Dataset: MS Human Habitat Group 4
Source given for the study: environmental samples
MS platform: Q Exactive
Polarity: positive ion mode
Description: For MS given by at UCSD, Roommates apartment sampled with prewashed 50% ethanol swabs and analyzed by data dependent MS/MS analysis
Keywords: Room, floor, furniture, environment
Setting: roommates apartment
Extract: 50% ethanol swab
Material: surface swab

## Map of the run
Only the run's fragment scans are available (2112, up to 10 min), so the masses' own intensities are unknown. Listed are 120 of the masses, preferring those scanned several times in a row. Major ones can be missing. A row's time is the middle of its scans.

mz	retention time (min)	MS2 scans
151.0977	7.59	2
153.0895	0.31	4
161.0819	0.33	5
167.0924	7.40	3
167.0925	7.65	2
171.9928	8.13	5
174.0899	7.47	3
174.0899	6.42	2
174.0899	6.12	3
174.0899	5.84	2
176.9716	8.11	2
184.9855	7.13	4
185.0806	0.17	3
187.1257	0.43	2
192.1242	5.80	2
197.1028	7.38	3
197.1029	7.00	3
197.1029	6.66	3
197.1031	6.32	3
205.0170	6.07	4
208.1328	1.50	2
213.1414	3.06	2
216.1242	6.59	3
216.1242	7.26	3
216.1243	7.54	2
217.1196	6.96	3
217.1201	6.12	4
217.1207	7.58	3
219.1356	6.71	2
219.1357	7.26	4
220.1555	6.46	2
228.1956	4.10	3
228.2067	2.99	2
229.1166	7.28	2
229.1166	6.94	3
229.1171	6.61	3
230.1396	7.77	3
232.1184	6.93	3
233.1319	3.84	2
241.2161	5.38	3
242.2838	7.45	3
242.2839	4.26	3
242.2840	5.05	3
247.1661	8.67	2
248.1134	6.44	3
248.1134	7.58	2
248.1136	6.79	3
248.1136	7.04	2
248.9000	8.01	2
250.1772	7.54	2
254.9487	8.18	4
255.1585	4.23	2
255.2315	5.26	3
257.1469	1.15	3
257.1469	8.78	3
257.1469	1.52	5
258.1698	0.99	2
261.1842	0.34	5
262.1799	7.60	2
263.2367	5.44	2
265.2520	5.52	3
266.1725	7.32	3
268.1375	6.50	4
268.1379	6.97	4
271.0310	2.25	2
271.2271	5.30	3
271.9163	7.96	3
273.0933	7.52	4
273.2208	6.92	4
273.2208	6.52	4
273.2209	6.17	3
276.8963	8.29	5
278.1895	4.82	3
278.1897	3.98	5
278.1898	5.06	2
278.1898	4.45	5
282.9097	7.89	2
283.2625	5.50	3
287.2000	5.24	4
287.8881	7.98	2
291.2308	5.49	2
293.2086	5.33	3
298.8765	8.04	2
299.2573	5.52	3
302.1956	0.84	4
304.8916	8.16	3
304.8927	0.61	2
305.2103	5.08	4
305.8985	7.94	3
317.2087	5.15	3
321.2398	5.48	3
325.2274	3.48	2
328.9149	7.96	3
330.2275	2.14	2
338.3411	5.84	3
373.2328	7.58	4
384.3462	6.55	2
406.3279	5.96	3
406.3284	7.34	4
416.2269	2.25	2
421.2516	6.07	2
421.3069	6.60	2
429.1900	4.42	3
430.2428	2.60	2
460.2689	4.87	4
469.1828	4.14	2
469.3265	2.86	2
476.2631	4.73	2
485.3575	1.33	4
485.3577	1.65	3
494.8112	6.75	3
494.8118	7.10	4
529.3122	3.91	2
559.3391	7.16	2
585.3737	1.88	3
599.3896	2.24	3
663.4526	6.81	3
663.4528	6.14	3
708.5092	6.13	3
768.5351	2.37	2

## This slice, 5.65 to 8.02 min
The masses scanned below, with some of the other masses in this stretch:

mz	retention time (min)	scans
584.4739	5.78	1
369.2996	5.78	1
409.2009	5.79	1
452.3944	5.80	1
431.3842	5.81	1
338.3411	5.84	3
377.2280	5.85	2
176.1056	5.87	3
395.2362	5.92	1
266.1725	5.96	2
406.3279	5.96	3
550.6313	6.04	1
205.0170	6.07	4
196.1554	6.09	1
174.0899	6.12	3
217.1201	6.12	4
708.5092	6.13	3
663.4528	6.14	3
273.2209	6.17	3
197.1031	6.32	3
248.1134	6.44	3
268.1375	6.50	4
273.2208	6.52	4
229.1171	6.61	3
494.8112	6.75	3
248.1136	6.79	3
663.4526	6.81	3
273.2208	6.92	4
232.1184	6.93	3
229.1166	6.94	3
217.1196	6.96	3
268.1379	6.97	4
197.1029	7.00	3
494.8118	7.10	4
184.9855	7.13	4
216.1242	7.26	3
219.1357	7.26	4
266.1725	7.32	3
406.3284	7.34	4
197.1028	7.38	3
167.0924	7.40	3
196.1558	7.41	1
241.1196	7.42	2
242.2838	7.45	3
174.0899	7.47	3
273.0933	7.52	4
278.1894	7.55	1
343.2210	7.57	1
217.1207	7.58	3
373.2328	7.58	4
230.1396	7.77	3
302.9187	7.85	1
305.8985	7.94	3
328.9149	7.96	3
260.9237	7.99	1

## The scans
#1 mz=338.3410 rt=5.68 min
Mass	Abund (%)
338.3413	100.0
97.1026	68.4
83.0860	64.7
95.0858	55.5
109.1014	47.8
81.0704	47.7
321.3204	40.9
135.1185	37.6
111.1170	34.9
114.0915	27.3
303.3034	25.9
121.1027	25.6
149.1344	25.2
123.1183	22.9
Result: Composition C22H44NO+; not identified further. Confidence 1.00. Likely class: Fatty Acyls.
Peak assignments:
338.3413 precursor
114.0915 C6H12NO+
111.1170 C8H15+
109.1014 C8H13+
95.0858 C7H11+
83.0860 C6H11+
81.0704 C6H9+

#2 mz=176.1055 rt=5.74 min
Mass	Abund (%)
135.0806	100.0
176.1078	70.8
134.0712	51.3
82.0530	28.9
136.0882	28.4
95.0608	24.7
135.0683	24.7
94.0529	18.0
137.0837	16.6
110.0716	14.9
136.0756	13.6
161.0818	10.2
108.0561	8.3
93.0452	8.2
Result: Low-mass fragments fit 134.0712 C7H8N3+, 110.0716 C5H8N3+.

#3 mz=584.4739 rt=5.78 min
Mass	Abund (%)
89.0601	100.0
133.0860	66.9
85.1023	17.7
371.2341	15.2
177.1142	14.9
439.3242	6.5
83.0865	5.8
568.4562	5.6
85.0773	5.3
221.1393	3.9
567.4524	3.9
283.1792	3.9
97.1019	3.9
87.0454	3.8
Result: Tentatively CCCCCCCCOCCOCCOCCOCCOCCOCCOCCOCCOCCCCCC or a related isomer (C30H62O9, [M+NH4]+). Confidence 0.51. Likely class: Organooxygen compounds. This scan alone may not settle the call.
Peak assignments:
133.0860 C6H13O3+
89.0601 C4H9O2+
85.1023 C6H13+
83.0865 C6H11+

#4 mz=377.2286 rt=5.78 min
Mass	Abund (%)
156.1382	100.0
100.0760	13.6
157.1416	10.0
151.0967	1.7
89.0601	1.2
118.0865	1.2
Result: Low-mass fragments fit 100.0760 C5H10NO+. Formula candidates: C17H33N2O7+, score 0.17.

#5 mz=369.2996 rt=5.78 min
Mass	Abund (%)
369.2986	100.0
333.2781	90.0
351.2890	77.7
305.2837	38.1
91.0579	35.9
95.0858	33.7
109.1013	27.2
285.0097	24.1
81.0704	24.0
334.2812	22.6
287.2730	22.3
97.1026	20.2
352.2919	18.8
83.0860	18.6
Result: Ion C22H41O4+, likely [M+H]+ of C22H40O4; structure open. Confidence 0.87. Likely class: Fatty Acyls.
Peak assignments:
369.2986 precursor
351.2890 C22H39O3+ (loss of H2O)
333.2781 C22H37O2+ (loss of 2 H2O)
305.2837 C21H37O+ (loss of CH2O2 + H2O)
287.2730 C21H35+
109.1013 C8H13+
95.0858 C7H11+
83.0860 C6H11+
81.0704 C6H9+

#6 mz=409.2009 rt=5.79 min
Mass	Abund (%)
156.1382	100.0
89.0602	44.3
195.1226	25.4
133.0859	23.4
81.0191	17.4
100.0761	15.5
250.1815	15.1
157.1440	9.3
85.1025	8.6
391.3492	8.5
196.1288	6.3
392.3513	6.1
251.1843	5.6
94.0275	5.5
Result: Low-mass fragments fit 100.0761 C5H10NO+, 89.0602 C4H9O2+. Possible markers: 89.0602 (polyethylene glycol unit).

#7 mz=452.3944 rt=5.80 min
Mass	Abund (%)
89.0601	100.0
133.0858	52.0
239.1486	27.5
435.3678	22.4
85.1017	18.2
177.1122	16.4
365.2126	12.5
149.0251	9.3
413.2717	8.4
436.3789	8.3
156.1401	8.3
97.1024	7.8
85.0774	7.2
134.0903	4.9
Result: Tentatively CCCCCCCCCCCCCCOCCOCCOCCOCCOCCO or a related isomer (C24H50O6, [M+NH4]+). Confidence 0.55. Likely class: Organooxygen compounds.
Peak assignments:
435.3678 C24H51O6+ (loss of NH3)
239.1486 C10H23O6+
97.1024 C7H13+
85.1017 C6H13+

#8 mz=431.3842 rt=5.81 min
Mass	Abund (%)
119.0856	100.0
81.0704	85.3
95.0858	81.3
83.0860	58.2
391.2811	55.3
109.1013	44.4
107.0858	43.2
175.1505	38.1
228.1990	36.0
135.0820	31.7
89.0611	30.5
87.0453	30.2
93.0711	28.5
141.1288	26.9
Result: Low-mass fragments fit 119.0856 C9H11+, 109.1013 C8H13+, 107.0858 C8H11+, 95.0858 C7H11+, 83.0860 C6H11+, 81.0704 C6H9+.

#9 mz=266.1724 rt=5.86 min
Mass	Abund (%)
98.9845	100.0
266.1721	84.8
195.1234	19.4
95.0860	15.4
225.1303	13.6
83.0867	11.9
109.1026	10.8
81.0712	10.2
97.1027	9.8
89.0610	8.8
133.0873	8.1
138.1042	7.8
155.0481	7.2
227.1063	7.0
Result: Ion formula probably C13H25NNaO3+. Another ion of the same compound would help confirm this. Confidence 0.80.
Peak assignments:
266.1721 precursor
95.0860 C7H11+
83.0867 C6H11+

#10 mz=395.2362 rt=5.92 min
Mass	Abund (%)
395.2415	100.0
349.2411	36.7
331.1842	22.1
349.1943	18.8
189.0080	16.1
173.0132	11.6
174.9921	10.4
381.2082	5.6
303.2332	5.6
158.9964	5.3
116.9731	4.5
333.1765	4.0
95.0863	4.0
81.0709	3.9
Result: Losses from the precursor: C2H6O to 349.1943. Low-mass fragments fit 95.0863 C7H11+, 81.0709 C6H9+.

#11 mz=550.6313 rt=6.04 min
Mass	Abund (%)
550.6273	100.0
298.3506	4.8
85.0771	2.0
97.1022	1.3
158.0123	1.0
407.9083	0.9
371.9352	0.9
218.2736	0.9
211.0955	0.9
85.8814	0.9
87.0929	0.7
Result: Low-mass fragments fit 97.1022 C7H13+, 85.0771 C4H9N2+.

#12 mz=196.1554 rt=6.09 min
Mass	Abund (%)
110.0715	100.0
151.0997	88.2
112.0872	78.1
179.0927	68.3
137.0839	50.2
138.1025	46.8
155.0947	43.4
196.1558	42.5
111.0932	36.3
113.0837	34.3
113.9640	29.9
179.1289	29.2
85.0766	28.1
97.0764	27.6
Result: Ion formula probably C9H18N5+. This spectrum alone may not be enough to confirm it.

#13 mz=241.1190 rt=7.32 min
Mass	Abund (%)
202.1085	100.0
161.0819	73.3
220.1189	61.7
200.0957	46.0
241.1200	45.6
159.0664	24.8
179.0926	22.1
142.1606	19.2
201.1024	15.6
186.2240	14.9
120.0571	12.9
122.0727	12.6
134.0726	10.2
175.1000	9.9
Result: No annotation.

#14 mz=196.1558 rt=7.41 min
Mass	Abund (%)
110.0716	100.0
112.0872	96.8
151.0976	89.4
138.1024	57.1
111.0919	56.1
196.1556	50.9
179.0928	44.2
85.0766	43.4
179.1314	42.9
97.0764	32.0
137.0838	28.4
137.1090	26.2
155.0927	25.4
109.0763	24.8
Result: Ion formula probably C9H18N5+. Confidence 0.88.
Peak assignments:
196.1556 precursor
151.0976 C7H11N4+ (loss of C2H7N)
138.1024 C7H12N3+ (loss of C2H6N2)
112.0872 C5H10N3+ (loss of C4H8N2)
111.0919 C6H11N2+ (loss of C3H7N3)
110.0716 C5H8N3+ (loss of C4H10N2)
109.0763 C6H9N2+ (loss of C3H9N3)
97.0764 C5H9N2+ (loss of C4H9N3)
85.0766 C4H9N2+

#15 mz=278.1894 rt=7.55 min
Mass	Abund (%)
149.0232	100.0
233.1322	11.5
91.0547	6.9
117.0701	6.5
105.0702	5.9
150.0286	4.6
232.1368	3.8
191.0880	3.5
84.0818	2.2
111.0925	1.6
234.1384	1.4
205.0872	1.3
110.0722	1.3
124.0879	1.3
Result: Composition C20H24N+; not identified further. Much of the strong signal is not assigned to this ion.

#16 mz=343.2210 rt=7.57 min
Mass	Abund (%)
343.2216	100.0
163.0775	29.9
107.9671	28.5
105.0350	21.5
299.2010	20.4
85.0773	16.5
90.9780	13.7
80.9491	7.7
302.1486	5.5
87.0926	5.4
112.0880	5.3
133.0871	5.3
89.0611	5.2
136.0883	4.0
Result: Low-mass fragments fit 133.0871 C6H13O3+, 87.0926 C4H11N2+. Possible markers: 133.0871 (polyethylene glycol unit).

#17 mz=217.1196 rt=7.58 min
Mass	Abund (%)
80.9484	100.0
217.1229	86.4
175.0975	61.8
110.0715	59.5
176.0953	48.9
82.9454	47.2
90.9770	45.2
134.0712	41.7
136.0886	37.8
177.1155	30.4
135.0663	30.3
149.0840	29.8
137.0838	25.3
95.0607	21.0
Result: Low-mass fragments fit 134.0712 C7H8N3+, 110.0715 C5H8N3+, 95.0607 C5H7N2+. Possible markers: 110.0715 (histidine immonium).

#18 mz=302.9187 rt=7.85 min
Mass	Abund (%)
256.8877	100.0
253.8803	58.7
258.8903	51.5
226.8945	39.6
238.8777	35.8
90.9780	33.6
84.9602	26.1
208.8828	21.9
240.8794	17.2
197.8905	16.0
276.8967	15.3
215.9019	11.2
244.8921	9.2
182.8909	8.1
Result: Likely inorganic or metal-containing ion. Confidence 0.80.

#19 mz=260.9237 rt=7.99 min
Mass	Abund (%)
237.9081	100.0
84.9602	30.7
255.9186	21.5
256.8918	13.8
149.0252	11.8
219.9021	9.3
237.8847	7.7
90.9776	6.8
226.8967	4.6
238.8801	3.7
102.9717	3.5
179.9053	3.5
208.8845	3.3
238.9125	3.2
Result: Likely inorganic or metal-containing ion. Confidence 0.80.

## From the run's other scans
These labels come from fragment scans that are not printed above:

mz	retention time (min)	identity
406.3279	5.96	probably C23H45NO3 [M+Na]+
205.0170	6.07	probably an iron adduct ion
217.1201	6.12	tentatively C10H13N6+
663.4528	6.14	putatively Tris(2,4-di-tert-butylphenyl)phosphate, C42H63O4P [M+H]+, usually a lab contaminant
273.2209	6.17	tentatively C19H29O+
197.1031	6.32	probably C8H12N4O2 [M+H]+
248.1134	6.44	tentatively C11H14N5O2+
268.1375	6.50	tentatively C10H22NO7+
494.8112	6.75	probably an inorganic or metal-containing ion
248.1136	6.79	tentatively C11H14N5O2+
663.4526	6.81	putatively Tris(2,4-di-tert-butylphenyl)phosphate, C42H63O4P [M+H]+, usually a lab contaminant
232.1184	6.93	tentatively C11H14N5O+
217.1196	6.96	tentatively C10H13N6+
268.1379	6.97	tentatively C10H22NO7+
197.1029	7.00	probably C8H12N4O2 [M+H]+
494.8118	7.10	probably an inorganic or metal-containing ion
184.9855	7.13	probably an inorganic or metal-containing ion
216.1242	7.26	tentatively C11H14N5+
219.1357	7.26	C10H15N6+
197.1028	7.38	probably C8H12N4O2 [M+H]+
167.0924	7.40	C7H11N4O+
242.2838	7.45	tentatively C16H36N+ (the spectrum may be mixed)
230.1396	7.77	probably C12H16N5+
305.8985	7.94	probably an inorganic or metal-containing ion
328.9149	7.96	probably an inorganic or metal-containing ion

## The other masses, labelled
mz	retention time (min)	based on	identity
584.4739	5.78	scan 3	tentatively CCCCCCCCOCCOCCOCCOCCOCCOCCOCCOCCOCCCCCC or an isomer, C30H62O9 [M+NH4]+, usually a lab contaminant
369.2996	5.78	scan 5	probably C22H40O4 [M+H]+
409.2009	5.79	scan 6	unknown
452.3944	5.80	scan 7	tentatively CCCCCCCCCCCCCCOCCOCCOCCOCCOCCO or an isomer, C24H50O6 [M+NH4]+, usually a lab contaminant
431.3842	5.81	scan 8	unknown
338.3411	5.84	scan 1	C22H44NO+
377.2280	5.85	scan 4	unknown
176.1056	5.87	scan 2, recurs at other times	unknown (perhaps background, or a peak's tail)
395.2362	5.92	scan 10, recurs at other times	unknown (perhaps background, or a peak's tail)
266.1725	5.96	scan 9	tentatively C13H25NNaO3+
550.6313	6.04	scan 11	unknown
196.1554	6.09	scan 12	tentatively C9H18N5+
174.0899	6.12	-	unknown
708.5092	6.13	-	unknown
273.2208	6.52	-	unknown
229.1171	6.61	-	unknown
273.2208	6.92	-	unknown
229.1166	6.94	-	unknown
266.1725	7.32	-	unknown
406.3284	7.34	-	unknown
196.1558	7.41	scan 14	tentatively C9H18N5+
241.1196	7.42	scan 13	unknown
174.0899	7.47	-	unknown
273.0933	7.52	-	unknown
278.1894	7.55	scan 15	probably C20H24N+ (the spectrum may be mixed)
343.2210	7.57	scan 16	unknown
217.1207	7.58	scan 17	unknown
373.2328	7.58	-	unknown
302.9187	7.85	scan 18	probably an inorganic or metal-containing ion
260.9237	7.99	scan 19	probably an inorganic or metal-containing ion